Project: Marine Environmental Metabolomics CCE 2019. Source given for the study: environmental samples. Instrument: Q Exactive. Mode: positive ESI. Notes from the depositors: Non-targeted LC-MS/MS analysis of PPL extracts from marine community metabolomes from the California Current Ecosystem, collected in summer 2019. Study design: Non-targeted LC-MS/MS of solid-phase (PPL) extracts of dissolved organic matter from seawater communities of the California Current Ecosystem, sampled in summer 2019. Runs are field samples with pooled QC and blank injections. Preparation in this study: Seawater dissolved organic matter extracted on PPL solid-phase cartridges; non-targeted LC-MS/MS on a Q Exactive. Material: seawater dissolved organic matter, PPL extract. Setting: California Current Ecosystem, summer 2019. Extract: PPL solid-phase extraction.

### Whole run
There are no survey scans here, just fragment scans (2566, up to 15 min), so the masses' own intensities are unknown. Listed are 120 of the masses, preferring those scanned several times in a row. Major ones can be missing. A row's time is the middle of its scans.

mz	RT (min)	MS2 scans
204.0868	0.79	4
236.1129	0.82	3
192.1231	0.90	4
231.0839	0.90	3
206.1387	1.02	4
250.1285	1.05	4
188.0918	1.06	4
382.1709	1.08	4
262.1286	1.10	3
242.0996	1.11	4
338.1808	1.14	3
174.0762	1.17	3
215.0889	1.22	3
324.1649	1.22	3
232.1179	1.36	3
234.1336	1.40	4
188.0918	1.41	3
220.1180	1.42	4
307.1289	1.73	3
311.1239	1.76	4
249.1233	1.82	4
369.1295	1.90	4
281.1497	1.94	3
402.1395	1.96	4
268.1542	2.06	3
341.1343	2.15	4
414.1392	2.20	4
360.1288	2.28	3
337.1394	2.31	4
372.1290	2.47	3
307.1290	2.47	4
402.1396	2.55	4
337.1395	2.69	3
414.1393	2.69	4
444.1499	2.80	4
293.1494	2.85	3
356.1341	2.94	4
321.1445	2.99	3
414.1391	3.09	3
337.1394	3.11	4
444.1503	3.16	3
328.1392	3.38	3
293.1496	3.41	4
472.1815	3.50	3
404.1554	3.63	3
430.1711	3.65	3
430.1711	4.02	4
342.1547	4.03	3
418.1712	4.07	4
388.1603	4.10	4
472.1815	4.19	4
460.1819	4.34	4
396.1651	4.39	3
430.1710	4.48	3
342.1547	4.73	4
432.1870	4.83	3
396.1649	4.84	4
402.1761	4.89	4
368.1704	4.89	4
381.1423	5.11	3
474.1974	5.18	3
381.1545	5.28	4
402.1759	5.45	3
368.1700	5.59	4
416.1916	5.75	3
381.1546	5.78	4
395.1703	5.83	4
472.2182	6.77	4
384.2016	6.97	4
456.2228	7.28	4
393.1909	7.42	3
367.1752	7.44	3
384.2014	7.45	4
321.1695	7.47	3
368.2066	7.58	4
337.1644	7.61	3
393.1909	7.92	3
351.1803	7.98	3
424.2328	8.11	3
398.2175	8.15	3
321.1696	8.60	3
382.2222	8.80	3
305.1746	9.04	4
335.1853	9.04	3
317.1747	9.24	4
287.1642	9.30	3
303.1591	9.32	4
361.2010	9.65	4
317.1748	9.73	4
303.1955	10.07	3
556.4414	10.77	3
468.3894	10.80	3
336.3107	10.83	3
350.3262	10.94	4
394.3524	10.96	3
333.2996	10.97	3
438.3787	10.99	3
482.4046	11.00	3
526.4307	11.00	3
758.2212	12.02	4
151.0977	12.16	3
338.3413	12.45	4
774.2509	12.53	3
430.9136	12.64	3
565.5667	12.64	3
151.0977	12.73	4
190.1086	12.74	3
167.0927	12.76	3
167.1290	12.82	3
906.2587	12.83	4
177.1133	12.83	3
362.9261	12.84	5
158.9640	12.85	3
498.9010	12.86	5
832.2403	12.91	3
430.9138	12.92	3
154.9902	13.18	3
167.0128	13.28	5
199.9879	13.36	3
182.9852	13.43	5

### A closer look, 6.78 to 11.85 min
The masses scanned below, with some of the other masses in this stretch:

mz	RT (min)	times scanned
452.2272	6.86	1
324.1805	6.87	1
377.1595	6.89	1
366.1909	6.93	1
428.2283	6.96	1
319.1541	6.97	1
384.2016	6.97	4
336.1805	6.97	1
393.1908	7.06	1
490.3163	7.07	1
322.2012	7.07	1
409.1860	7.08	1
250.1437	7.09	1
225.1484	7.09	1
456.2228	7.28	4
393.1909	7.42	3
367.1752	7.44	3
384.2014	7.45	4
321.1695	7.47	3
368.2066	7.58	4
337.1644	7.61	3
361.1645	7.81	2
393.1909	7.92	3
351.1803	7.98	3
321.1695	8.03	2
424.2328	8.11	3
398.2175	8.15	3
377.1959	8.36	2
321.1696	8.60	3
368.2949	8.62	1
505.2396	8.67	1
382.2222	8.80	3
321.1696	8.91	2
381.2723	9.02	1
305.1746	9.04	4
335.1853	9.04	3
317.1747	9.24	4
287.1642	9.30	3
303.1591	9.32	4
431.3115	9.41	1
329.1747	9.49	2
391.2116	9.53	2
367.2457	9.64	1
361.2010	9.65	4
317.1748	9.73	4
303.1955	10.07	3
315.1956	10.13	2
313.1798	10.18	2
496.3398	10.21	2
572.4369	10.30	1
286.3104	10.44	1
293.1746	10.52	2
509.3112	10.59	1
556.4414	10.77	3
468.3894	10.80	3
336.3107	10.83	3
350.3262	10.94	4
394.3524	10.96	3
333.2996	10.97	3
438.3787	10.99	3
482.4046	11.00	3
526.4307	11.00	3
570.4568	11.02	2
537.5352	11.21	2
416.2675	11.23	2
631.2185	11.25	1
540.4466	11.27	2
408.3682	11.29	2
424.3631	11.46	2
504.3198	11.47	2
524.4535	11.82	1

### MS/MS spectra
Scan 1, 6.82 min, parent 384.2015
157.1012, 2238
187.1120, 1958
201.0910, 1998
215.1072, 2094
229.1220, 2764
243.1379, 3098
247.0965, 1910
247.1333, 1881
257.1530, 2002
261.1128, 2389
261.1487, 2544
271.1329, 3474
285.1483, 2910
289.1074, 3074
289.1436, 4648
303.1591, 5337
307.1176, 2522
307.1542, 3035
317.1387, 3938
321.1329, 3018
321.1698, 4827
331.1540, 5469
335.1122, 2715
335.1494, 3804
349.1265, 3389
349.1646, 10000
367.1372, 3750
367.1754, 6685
Ion C19H30NO7+, likely [M+NH4]+ of C19H26O7; structure open. Confidence 0.97.
Assigned peaks: 157.1012 = C12H13+ | 187.1120 = C13H15O+ | 201.0910 = C13H13O2+ | 243.1379 = C16H19O2+ | 247.1333 = C15H19O3+ | 261.1487 = C16H21O3+ | 271.1329 = C17H19O3+ | 285.1483 = C18H21O3+ | 289.1074 = C16H17O5+ | 289.1436 = C17H21O4+ | 303.1591 = C18H23O4+ | 307.1176 = C16H19O6+ | 307.1542 = C17H23O5+ | 317.1387 = C18H21O5+ | 321.1698 = C18H25O5+ | 331.1540 = C19H23O5+ | 335.1494 = C18H23O6+ | 349.1646 = C19H25O6+ | 367.1754 = C19H27O7+

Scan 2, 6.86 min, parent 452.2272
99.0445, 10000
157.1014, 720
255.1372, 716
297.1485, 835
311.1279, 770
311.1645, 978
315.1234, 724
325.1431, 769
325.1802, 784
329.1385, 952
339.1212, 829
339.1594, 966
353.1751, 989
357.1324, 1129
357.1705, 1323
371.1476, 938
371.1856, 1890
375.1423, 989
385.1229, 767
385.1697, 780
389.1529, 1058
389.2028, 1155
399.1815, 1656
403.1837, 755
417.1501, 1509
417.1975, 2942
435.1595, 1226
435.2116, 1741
Ion C23H34NO8+, likely [M+NH4]+ of C23H30O8; structure open. Confidence 0.96.
Assigned peaks: 99.0445 = C5H7O2+ | 157.1014 = C12H13+ | 311.1645 = C20H23O3+ | 325.1802 = C21H25O3+ | 339.1594 = C21H23O4+ | 353.1751 = C22H25O4+ | 357.1705 = C21H25O5+ | 371.1856 = C22H27O5+ | 399.1815 = C23H27O6+

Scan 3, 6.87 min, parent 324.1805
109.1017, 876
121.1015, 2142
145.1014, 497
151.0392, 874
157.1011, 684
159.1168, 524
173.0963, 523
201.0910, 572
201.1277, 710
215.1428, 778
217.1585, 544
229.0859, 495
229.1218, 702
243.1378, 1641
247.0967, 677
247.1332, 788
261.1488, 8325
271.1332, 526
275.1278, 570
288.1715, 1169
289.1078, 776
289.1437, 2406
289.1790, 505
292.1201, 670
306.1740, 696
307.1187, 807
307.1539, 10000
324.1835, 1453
Ion C17H26NO5+, likely [M+NH4]+ of C17H22O5; structure open. Confidence 0.95.
Assigned peaks: 109.1017 = C8H13+ | 121.1015 = C9H13+ | 145.1014 = C11H13+ | 151.0392 = C8H7O3+ | 157.1011 = C12H13+ | 159.1168 = C12H15+ | 201.1277 = C14H17O+ | 215.1428 = C15H19O+ | 217.1585 = C15H21O+ | 229.0859 = C14H13O3+ | 243.1378 = C16H19O2+ | 247.0967 = C14H15O4+ | 247.1332 = C15H19O3+ | 261.1488 = C16H21O3+ | 271.1332 = C17H19O3+ | 275.1278 = C16H19O4+ | 289.1437 = C17H21O4+ | 307.1539 = C17H23O5+ | 324.1835 = precursor

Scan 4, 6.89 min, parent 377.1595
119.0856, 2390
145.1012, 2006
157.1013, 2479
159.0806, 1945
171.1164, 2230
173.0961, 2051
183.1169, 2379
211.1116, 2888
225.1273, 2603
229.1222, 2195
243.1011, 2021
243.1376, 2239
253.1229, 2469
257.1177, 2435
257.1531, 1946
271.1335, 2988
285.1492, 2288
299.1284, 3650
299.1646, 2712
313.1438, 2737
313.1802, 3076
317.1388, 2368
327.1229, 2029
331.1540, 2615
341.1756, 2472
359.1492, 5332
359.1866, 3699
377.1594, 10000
Composition C20H25O7+; not identified further. Confidence 1.00.
Assigned peaks: 119.0856 = C9H11+ | 145.1012 = C11H13+ | 157.1013 = C12H13+ | 159.0806 = C11H11O+ | 171.1164 = C13H15+ | 183.1169 = C14H15+ | 211.1116 = C15H15O+ | 225.1273 = C16H17O+ | 229.1222 = C15H17O2+ | 243.1376 = C16H19O2+ | 253.1229 = C17H17O2+ | 257.1177 = C16H17O3+ | 271.1335 = C17H19O3+ | 285.1492 = C18H21O3+ | 299.1284 = C18H19O4+ | 299.1646 = C19H23O3+ | 313.1438 = C19H21O4+ | 317.1388 = C18H21O5+ | 327.1229 = C19H19O5+ | 331.1540 = C19H23O5+ | 359.1492 = C20H23O6+ | 377.1594 = precursor

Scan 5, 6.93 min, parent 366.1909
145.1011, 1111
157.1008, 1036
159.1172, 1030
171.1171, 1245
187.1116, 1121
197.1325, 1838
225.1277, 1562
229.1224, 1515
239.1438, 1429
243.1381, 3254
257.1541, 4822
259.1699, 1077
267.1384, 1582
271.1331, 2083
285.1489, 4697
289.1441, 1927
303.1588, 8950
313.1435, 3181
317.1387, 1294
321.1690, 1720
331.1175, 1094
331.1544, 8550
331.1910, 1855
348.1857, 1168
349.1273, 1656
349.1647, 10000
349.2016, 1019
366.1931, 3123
Ion C19H28NO6+, likely [M+NH4]+ of C19H24O6; structure open. Confidence 0.97.
Assigned peaks: 145.1011 = C11H13+ | 157.1008 = C12H13+ | 159.1172 = C12H15+ | 171.1171 = C13H15+ | 187.1116 = C13H15O+ | 197.1325 = C15H17+ | 225.1277 = C16H17O+ | 229.1224 = C15H17O2+ | 239.1438 = C17H19O+ | 243.1381 = C16H19O2+ | 257.1541 = C17H21O2+ | 259.1699 = C17H23O2+ | 267.1384 = C18H19O2+ | 271.1331 = C17H19O3+ | 285.1489 = C18H21O3+ | 289.1441 = C17H21O4+ | 313.1435 = C19H21O4+ | 317.1387 = C18H21O5+ | 331.1544 = C19H23O5+ | 349.1647 = C19H25O6+ | 366.1931 = precursor

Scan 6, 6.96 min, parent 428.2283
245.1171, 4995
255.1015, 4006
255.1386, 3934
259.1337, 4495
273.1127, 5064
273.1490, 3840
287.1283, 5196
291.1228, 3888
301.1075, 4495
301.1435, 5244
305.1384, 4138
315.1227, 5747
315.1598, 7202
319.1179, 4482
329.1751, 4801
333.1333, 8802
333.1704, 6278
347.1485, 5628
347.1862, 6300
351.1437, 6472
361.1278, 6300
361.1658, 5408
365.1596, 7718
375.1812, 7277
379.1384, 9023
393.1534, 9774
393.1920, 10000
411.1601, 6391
Ion C21H34NO8+, likely [M+NH4]+ of C21H30O8; structure open. Confidence 0.95.
Assigned peaks: 301.1435 = C18H21O4+ | 315.1227 = C18H19O5+ | 315.1598 = C19H23O4+ | 329.1751 = C20H25O4+ | 333.1333 = C18H21O6+ | 333.1704 = C19H25O5+ | 347.1862 = C20H27O5+ | 351.1437 = C18H23O7+ | 361.1658 = C20H25O6+ | 365.1596 = C19H25O7+ | 375.1812 = C21H27O6+ | 393.1920 = C21H29O7+

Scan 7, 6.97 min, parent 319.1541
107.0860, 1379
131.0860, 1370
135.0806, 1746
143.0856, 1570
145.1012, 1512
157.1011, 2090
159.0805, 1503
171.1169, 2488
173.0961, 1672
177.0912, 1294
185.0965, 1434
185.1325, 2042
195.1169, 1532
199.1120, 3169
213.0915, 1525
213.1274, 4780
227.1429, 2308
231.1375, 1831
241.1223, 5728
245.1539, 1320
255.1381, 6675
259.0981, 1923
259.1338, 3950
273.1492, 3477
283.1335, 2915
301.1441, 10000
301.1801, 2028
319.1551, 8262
Composition C18H23O5+; not identified further. Confidence 1.00.
Assigned peaks: 107.0860 = C8H11+ | 131.0860 = C10H11+ | 135.0806 = C9H11O+ | 143.0856 = C11H11+ | 145.1012 = C11H13+ | 157.1011 = C12H13+ | 159.0805 = C11H11O+ | 171.1169 = C13H15+ | 177.0912 = C11H13O2+ | 185.0965 = C13H13O+ | 185.1325 = C14H17+ | 195.1169 = C15H15+ | 199.1120 = C14H15O+ | 213.0915 = C14H13O2+ | 213.1274 = C15H17O+ | 227.1429 = C16H19O+ | 241.1223 = C16H17O2+ | 245.1539 = C16H21O2+ | 255.1381 = C17H19O2+ | 259.0981 = C15H15O4+ | 259.1338 = C16H19O3+ | 273.1492 = C17H21O3+ | 283.1335 = C18H19O3+ | 301.1441 = C18H21O4+ | 319.1551 = precursor

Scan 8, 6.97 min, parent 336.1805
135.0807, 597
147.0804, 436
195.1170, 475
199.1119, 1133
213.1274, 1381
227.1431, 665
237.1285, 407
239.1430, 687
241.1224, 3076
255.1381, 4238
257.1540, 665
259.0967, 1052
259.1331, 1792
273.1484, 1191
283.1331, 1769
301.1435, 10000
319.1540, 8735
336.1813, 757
Ion C18H26NO5+, likely [M+NH4]+ of C18H22O5; structure open. Confidence 0.99.
Assigned peaks: 135.0807 = C9H11O+ | 147.0804 = C10H11O+ | 195.1170 = C15H15+ | 199.1119 = C14H15O+ | 213.1274 = C15H17O+ | 227.1431 = C16H19O+ | 237.1285 = C17H17O+ | 239.1430 = C17H19O+ | 241.1224 = C16H17O2+ | 255.1381 = C17H19O2+ | 257.1540 = C17H21O2+ | 259.0967 = C15H15O4+ | 259.1331 = C16H19O3+ | 273.1484 = C17H21O3+ | 283.1331 = C18H19O3+ | 301.1435 = C18H21O4+ | 319.1540 = C18H23O5+ | 336.1813 = precursor

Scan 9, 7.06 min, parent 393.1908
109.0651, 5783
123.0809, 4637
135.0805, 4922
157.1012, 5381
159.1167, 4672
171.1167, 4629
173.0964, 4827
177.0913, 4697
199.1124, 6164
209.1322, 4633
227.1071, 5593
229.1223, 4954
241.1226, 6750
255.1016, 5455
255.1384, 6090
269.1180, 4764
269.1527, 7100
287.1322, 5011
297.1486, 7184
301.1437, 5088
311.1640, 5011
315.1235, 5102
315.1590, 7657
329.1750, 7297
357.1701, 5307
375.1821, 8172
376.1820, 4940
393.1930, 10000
Composition C21H29O7+; not identified further. Confidence 1.00.
Assigned peaks: 109.0651 = C7H9O+ | 123.0809 = C8H11O+ | 135.0805 = C9H11O+ | 157.1012 = C12H13+ | 159.1167 = C12H15+ | 171.1167 = C13H15+ | 177.0913 = C11H13O2+ | 199.1124 = C14H15O+ | 209.1322 = C16H17+ | 227.1071 = C15H15O2+ | 229.1223 = C15H17O2+ | 241.1226 = C16H17O2+ | 255.1384 = C17H19O2+ | 297.1486 = C19H21O3+ | 301.1437 = C18H21O4+ | 315.1235 = C18H19O5+ | 315.1590 = C19H23O4+ | 329.1750 = C20H25O4+ | 357.1701 = C21H25O5+ | 375.1821 = C21H27O6+ | 393.1930 = precursor

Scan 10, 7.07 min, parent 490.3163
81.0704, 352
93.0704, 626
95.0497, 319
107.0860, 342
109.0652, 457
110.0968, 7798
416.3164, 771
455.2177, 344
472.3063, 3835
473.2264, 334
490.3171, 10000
Composition C28H44NO6+; not identified further. Confidence 1.00.
Assigned peaks: 81.0704 = C6H9+ | 93.0704 = C7H9+ | 95.0497 = C6H7O+ | 107.0860 = C8H11+ | 109.0652 = C7H9O+ | 110.0968 = C7H12N+ | 416.3164 = C26H42NO3+ | 472.3063 = C28H42NO5+ | 490.3171 = precursor

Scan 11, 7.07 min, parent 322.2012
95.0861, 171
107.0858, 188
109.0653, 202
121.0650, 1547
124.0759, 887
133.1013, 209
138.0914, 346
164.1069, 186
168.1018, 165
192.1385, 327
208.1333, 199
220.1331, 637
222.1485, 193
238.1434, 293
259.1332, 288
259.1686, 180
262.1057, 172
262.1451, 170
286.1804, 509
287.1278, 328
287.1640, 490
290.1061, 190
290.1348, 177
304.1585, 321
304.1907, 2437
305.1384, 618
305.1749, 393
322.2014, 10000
Composition C18H28NO4+; not identified further. Confidence 1.00.
Assigned peaks: 95.0861 = C7H11+ | 107.0858 = C8H11+ | 109.0653 = C7H9O+ | 121.0650 = C8H9O+ | 124.0759 = C7H10NO+ | 133.1013 = C10H13+ | 138.0914 = C8H12NO+ | 164.1069 = C10H14NO+ | 168.1018 = C9H14NO2+ | 192.1385 = C12H18NO+ | 208.1333 = C12H18NO2+ | 220.1331 = C13H18NO2+ | 222.1485 = C13H20NO2+ | 238.1434 = C13H20NO3+ | 259.1332 = C16H19O3+ | 262.1451 = C15H20NO3+ | 286.1804 = C18H24NO2+ | 287.1640 = C18H23O3+ | 304.1907 = C18H26NO3+ | 305.1749 = C18H25O4+ | 322.2014 = precursor

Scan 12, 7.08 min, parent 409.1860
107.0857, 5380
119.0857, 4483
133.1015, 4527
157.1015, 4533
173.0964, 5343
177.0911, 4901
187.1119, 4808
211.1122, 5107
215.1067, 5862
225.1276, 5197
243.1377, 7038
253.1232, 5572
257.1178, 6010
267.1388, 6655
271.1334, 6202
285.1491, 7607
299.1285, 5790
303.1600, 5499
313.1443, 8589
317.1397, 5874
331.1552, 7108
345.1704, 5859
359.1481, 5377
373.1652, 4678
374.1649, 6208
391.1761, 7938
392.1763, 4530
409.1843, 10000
Ion C21H29O8+, likely [M+H]+ of C21H28O8; structure open. Confidence 0.94.
Assigned peaks: 107.0857 = C8H11+ | 119.0857 = C9H11+ | 133.1015 = C10H13+ | 157.1015 = C12H13+ | 177.0911 = C11H13O2+ | 187.1119 = C13H15O+ | 211.1122 = C15H15O+ | 215.1067 = C14H15O2+ | 225.1276 = C16H17O+ | 243.1377 = C16H19O2+ | 257.1178 = C16H17O3+ | 267.1388 = C18H19O2+ | 271.1334 = C17H19O3+ | 285.1491 = C18H21O3+ | 299.1285 = C18H19O4+ | 303.1600 = C18H23O4+ | 313.1443 = C19H21O4+ | 317.1397 = C18H21O5+ | 331.1552 = C19H23O5+ | 345.1704 = C20H25O5+ | 373.1652 = C21H25O6+ | 391.1761 = C21H27O7+ | 409.1843 = precursor

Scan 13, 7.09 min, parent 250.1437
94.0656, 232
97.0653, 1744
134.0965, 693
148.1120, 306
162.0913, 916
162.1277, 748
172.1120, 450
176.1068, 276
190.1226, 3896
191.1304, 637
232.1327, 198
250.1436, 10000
Composition C14H20NO3+; not identified further. Confidence 1.00.
Assigned peaks: 94.0656 = C6H8N+ | 97.0653 = C6H9O+ | 134.0965 = C9H12N+ | 148.1120 = C10H14N+ | 162.0913 = C10H12NO+ | 162.1277 = C11H16N+ | 172.1120 = C12H14N+ | 176.1068 = C11H14NO+ | 190.1226 = C12H16NO+ | 191.1304 = C12H17NO+• | 250.1436 = precursor

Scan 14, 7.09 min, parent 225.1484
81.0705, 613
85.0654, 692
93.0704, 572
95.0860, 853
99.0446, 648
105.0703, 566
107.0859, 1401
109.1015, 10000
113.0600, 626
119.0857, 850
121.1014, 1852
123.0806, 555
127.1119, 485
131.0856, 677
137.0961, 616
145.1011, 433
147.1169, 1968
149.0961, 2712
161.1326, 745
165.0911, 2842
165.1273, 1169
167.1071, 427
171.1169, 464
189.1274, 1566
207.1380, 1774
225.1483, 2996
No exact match. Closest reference: 7-methylidene-10-oxo-4-propan-2-ylundec-5-enoic acid, C=C(C=CC(CCC(=O)O)C(C)C)CCC(C)=O ([M+H]+ 253.1798), shifted by -28.0313 (-C2H4). So [M+H]+ of C13H20O3. The scaffold is a hypothesis.
Assigned peaks: 81.0705 = C6H9+ | 85.0654 = C5H9O+ | 93.0704 = C7H9+ | 95.0860 = C7H11+ | 99.0446 = C5H7O2+ | 105.0703 = C8H9+ | 107.0859 = C8H11+ | 109.1015 = C8H13+ | 113.0600 = C6H9O2+ | 119.0857 = C9H11+ | 121.1014 = C9H13+ | 123.0806 = C8H11O+ | 127.1119 = C8H15O+ | 131.0856 = C10H11+ | 137.0961 = C9H13O+ | 145.1011 = C11H13+ | 147.1169 = C11H15+ | 149.0961 = C10H13O+ | 161.1326 = C12H17+ | 165.0911 = C10H13O2+ | 165.1273 = C11H17O+ | 167.1071 = C10H15O2+ | 171.1169 = C13H15+ | 189.1274 = C13H17O+ | 207.1380 = C13H19O2+ | 225.1483 = precursor

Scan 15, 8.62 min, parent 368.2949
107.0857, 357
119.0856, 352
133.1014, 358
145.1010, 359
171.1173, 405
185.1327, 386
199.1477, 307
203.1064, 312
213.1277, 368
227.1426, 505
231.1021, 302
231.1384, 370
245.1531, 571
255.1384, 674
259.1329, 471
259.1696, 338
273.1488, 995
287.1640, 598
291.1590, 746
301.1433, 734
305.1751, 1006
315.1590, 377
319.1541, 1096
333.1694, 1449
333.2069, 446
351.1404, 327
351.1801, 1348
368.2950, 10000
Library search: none. No formula scored well. By mass alone: 171.1173 C13H15+, 133.1014 C10H13+, 119.0856 C9H11+, 107.0857 C8H11+.

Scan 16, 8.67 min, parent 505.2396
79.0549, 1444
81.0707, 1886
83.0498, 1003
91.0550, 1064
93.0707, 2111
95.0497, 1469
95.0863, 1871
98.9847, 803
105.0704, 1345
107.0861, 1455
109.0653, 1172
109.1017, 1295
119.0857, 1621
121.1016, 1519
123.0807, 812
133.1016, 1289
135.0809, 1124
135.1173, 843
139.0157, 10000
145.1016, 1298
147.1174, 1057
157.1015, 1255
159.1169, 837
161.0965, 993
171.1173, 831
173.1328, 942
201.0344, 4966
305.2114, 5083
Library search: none. Formula candidates: C25H38NaO9+, score 0.12. By mass alone: 173.1328 C13H17+, 171.1173 C13H15+, 159.1169 C12H15+, 157.1015 C12H13+, 147.1174 C11H15+, 145.1016 C11H13+, 135.1173 C10H15+, 135.0809 C9H11O+, 133.1016 C10H13+, 123.0807 C8H11O+, 121.1016 C9H13+, 119.0857 C9H11+, 109.1017 C8H13+, 109.0653 C7H9O+, 107.0861 C8H11+, 105.0704 C8H9+, 95.0497 C6H7O+, 91.0550 C7H7+, 83.0498 C5H7O+, 79.0549 C6H7+.

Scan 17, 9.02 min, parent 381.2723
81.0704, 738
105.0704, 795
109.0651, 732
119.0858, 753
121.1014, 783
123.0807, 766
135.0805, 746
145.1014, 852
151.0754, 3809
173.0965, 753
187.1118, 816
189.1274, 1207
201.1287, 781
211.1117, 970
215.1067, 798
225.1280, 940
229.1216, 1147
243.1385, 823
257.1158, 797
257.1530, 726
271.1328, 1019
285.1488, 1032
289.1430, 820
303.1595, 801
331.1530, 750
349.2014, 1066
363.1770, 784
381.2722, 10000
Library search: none. No formula scored well. By mass alone: 145.1014 C11H13+, 135.0805 C9H11O+, 123.0807 C8H11O+, 121.1014 C9H13+, 119.0858 C9H11+, 109.0651 C7H9O+, 105.0704 C8H9+, 81.0704 C6H9+.

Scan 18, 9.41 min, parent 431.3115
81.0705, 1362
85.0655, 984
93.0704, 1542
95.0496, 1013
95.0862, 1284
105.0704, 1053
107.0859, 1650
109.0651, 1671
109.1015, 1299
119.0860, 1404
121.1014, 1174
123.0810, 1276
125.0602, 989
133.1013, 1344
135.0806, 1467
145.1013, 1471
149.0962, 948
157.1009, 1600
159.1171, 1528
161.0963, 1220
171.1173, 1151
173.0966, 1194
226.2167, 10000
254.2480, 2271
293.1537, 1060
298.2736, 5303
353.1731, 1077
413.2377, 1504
Ion C22H43N2O6+, likely [M+H]+ of C22H42N2O6; structure open. A better scan would help confirm this. Confidence 0.71.
Structure candidates for C22H42N2O6 [M+H]+, most likely first: 0.14 CCCCCCCCCCCC(=O)NCCN(CCOCCC(=O)O)CCC(=O)O | 0.86 none of these
Assigned peaks: 81.0705 = C6H9+ | 85.0655 = C5H9O+ | 93.0704 = C7H9+ | 95.0496 = C6H7O+ | 95.0862 = C7H11+ | 105.0704 = C8H9+ | 107.0859 = C8H11+ | 109.0651 = C7H9O+ | 109.1015 = C8H13+ | 119.0860 = C9H11+ | 121.1014 = C9H13+ | 123.0810 = C8H11O+ | 125.0602 = C7H9O2+ | 133.1013 = C10H13+ | 135.0806 = C9H11O+ | 145.1013 = C11H13+ | 149.0962 = C10H13O+ | 157.1009 = C12H13+ | 159.1171 = C12H15+ | 161.0963 = C11H13O+ | 171.1173 = C13H15+ | 226.2167 = C14H28NO+ | 254.2480 = C16H32NO+

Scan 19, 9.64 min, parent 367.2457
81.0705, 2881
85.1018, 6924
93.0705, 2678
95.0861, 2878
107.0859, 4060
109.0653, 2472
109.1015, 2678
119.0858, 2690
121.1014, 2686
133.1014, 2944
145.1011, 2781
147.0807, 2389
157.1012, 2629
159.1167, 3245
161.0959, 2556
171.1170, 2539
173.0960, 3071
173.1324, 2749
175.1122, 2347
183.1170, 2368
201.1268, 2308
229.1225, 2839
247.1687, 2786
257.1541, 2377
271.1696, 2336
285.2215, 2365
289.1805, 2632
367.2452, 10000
Ion C19H36NaO5+, likely [M+Na]+ of C19H36O5; structure open. This ion alone may not settle the call. Confidence 0.80.
Assigned peaks: 81.0705 = C6H9+ | 85.1018 = C6H13+ | 93.0705 = C7H9+ | 95.0861 = C7H11+ | 107.0859 = C8H11+ | 109.0653 = C7H9O+ | 109.1015 = C8H13+ | 119.0858 = C9H11+ | 121.1014 = C9H13+ | 133.1014 = C10H13+ | 145.1011 = C11H13+ | 147.0807 = C10H11O+ | 157.1012 = C12H13+ | 159.1167 = C12H15+ | 161.0959 = C11H13O+ | 171.1170 = C13H15+ | 173.1324 = C13H17+ | 175.1122 = C12H15O+ | 183.1170 = C14H15+ | 367.2452 = precursor

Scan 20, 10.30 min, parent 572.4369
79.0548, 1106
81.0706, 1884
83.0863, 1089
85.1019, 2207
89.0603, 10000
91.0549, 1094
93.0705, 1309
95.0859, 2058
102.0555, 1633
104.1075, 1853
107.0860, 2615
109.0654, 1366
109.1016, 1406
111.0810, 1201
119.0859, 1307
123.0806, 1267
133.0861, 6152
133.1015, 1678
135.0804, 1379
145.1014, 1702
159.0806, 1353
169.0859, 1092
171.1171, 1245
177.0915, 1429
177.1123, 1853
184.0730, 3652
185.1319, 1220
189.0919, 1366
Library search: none. No formula scored well. By mass alone: 171.1171 C13H15+, 159.0806 C11H11O+, 145.1014 C11H13+, 135.0804 C9H11O+, 133.1015 C10H13+, 133.0861 C6H13O3+, 123.0806 C8H11O+, 119.0859 C9H11+, 111.0810 C7H11O+, 109.1016 C8H13+, 109.0654 C7H9O+, 107.0860 C8H11+, 104.1075 C5H14NO+, 102.0555 C4H8NO2+, 95.0859 C7H11+, 93.0705 C7H9+, 91.0549 C7H7+, 89.0603 C4H9O2+, 85.1019 C6H13+, 79.0548 C6H7+. Often a marker: 133.0861 (polyethylene glycol unit), 104.1075 (choline), 89.0603 (polyethylene glycol unit); isomers are possible.

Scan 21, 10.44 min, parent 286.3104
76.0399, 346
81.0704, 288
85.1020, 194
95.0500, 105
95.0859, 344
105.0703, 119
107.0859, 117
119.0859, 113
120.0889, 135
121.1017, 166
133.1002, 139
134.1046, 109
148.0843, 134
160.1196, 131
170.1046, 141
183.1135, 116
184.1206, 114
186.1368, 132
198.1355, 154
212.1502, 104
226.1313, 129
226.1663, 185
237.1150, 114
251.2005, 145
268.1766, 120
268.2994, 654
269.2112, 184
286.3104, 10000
Composition C18H40NO+; not identified further.

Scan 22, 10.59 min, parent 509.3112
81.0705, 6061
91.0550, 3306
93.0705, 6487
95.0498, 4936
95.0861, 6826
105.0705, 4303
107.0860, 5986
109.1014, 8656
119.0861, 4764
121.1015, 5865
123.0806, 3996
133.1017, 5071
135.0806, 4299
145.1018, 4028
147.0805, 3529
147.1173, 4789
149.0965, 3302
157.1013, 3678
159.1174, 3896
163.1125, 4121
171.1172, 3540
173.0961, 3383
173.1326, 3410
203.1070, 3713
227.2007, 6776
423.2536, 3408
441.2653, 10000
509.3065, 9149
Ion C28H45O8+, likely [M+H]+ of C28H44O8; structure open. Confidence 0.82.
Assigned peaks: 81.0705 = C6H9+ | 91.0550 = C7H7+ | 93.0705 = C7H9+ | 95.0498 = C6H7O+ | 95.0861 = C7H11+ | 105.0705 = C8H9+ | 107.0860 = C8H11+ | 109.1014 = C8H13+ | 119.0861 = C9H11+ | 121.1015 = C9H13+ | 123.0806 = C8H11O+ | 133.1017 = C10H13+ | 135.0806 = C9H11O+ | 145.1018 = C11H13+ | 147.0805 = C10H11O+ | 147.1173 = C11H15+ | 149.0965 = C10H13O+ | 157.1013 = C12H13+ | 159.1174 = C12H15+ | 163.1125 = C11H15O+ | 171.1172 = C13H15+ | 173.1326 = C13H17+ | 203.1070 = C13H15O2+ | 227.2007 = C14H27O2+ | 423.2536 = C27H35O4+ | 441.2653 = C27H37O5+ | 509.3065 = precursor

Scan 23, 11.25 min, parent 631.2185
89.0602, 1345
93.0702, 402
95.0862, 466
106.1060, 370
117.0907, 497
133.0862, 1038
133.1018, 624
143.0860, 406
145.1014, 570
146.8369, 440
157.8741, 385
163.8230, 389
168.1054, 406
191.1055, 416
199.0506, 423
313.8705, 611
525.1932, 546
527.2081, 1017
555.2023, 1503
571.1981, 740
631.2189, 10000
Ion C36H31N4O7+, likely [M+H]+ of C36H30N4O7; structure open. A better scan would help confirm this. Confidence 0.89.
Structure candidates for C36H30N4O7 [M+H]+, most likely first: 0.19 C=CC1=C(C(=O)OC)c2cc3[nH]c(cc4nc(c5c6[nH]c(cc1n2)c(C)c6C(=O)C5C(=O)OC)C(C=CC(=O)O)=C4C)c(C)c3C=C | 0.07 C=CC1=C(C(=O)OC)c2cc3[nH]c(cc4nc(c5c6[nH]c(cc1n2)c(C)c6C(=O)C5C(=O)O)C(C=CC(=O)OC)=C4C)c(C)c3C=C (in silico) | 0.03 C=CC1=C(C)C2=CC3=NC(=C4C5=NC(=C(C)C5=C(O)C4C(=O)OC)C=c4[nH]c(c(CC(=O)O)c4C=C)=CC1=N2)C(C=CC(=O)O)=C3C | 0.71 none of these
Assigned peaks: 93.0702 = C7H9+ | 95.0862 = C7H11+ | 117.0907 = C6H13O2+ | 133.1018 = C10H13+ | 143.0860 = C11H11+ | 145.1014 = C11H13+ | 191.1055 = C10H13N3O+• | 199.0506 = C11H7N2O2+ | 571.1981 = C34H27N4O5+ | 631.2189 = precursor

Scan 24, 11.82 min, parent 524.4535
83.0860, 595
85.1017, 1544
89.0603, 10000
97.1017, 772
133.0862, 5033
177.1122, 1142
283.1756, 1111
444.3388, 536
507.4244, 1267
[M+NH4]+ of C28H58O7; a weak lead is CCCCCCCCCCCCCCCCOCCOCCOCCOCCOCCOCCO or something close to it. Confidence 0.56.
Assigned peaks: 83.0860 = C6H11+ | 85.1017 = C6H13+ | 97.1017 = C7H13+ | 283.1756 = C12H27O7+

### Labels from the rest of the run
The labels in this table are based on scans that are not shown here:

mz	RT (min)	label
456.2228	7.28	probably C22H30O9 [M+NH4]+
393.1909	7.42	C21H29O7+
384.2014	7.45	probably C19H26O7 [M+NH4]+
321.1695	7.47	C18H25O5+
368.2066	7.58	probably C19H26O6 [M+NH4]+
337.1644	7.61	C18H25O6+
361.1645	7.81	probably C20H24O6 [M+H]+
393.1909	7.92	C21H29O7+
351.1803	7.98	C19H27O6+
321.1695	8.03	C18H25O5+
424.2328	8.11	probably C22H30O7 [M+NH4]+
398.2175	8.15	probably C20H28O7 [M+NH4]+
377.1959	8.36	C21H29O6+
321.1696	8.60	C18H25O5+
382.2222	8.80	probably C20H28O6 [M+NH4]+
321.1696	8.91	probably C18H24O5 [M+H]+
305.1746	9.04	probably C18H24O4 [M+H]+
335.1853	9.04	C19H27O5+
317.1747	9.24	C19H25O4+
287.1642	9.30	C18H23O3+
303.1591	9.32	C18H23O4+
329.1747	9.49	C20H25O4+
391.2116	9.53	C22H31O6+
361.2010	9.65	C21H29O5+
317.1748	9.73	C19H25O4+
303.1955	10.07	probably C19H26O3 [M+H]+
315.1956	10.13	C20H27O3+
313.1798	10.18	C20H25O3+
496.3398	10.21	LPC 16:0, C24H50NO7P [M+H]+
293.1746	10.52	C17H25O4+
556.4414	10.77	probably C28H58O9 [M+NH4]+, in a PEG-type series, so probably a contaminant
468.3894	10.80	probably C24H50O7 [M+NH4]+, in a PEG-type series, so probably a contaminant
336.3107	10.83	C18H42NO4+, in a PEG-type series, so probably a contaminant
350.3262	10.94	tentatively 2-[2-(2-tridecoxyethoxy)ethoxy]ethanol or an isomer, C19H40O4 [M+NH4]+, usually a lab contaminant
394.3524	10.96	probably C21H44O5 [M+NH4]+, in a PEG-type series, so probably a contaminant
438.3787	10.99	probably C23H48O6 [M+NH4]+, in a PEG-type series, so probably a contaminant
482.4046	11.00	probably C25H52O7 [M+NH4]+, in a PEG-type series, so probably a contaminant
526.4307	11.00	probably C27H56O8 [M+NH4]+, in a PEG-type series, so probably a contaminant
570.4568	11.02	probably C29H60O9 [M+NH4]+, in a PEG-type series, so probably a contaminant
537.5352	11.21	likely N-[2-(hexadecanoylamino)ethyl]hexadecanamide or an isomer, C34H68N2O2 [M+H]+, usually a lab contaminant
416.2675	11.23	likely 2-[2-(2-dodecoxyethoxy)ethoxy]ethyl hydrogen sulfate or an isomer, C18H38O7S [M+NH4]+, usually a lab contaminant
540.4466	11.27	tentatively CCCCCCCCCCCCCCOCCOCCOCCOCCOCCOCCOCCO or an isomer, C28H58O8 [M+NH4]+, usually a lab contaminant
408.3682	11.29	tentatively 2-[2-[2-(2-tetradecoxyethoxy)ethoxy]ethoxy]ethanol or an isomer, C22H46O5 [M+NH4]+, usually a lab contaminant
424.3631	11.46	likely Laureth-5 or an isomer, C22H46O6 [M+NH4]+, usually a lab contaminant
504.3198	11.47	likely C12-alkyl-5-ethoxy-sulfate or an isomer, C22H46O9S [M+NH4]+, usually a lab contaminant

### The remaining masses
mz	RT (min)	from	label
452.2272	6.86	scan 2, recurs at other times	probably C23H30O8 [M+NH4]+ (perhaps background, or a peak's tail)
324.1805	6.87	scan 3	probably C17H22O5 [M+NH4]+
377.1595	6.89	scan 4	C20H25O7+
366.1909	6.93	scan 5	probably C19H24O6 [M+NH4]+
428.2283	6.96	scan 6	probably C21H30O8 [M+NH4]+
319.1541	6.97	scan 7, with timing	probably [M+H]+ of the molecule that gives 336.1805 (C18H22O5)
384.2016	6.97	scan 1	probably C19H26O7 [M+NH4]+
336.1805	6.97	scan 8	probably C18H22O5 [M+NH4]+
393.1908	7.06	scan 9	C21H29O7+
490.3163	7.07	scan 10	C28H44NO6+
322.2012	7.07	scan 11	C18H28NO4+
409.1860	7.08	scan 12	probably C21H28O8 [M+H]+
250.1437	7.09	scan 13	C14H20NO3+
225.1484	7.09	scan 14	probably C13H20O3 [M+H]+
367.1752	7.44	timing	probably [M+H]+ of the molecule that gives 384.2014 (C19H26O7)
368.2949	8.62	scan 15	unassigned
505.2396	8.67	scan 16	unassigned
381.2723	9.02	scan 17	unassigned
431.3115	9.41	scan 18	probably C22H42N2O6 [M+H]+
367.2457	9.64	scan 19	probably C19H36O5 [M+Na]+
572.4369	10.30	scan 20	unassigned
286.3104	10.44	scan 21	probably C18H40NO+
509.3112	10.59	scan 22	probably C28H44O8 [M+H]+
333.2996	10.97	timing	probably [M+H]+ of the molecule that gives 350.3262 (tentatively 2-[2-(2-tridecoxyethoxy)ethoxy]ethanol or an isomer), usually a lab contaminant
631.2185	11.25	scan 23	probably C36H30N4O7 [M+H]+
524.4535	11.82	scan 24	tentatively CCCCCCCCCCCCCCCCOCCOCCOCCOCCOCCOCCO or an isomer, C28H58O7 [M+NH4]+, usually a lab contaminant

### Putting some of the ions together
- At 6.97 min, 2 masses probably come from one molecule, C18H22O5: 336.1805 [M+NH4]+ and 319.1541 [M+H]+.
- At 7.45 min, 2 masses probably come from one molecule, C19H26O7: 384.2014 [M+NH4]+ and 367.1752 [M+H]+.
- At 10.94 min, 2 masses probably come from one molecule, tentatively 2-[2-(2-tridecoxyethoxy)ethoxy]ethanol or an isomer (C19H40O4), usually a lab contaminant: 350.3262 [M+NH4]+ and 333.2996 [M+H]+.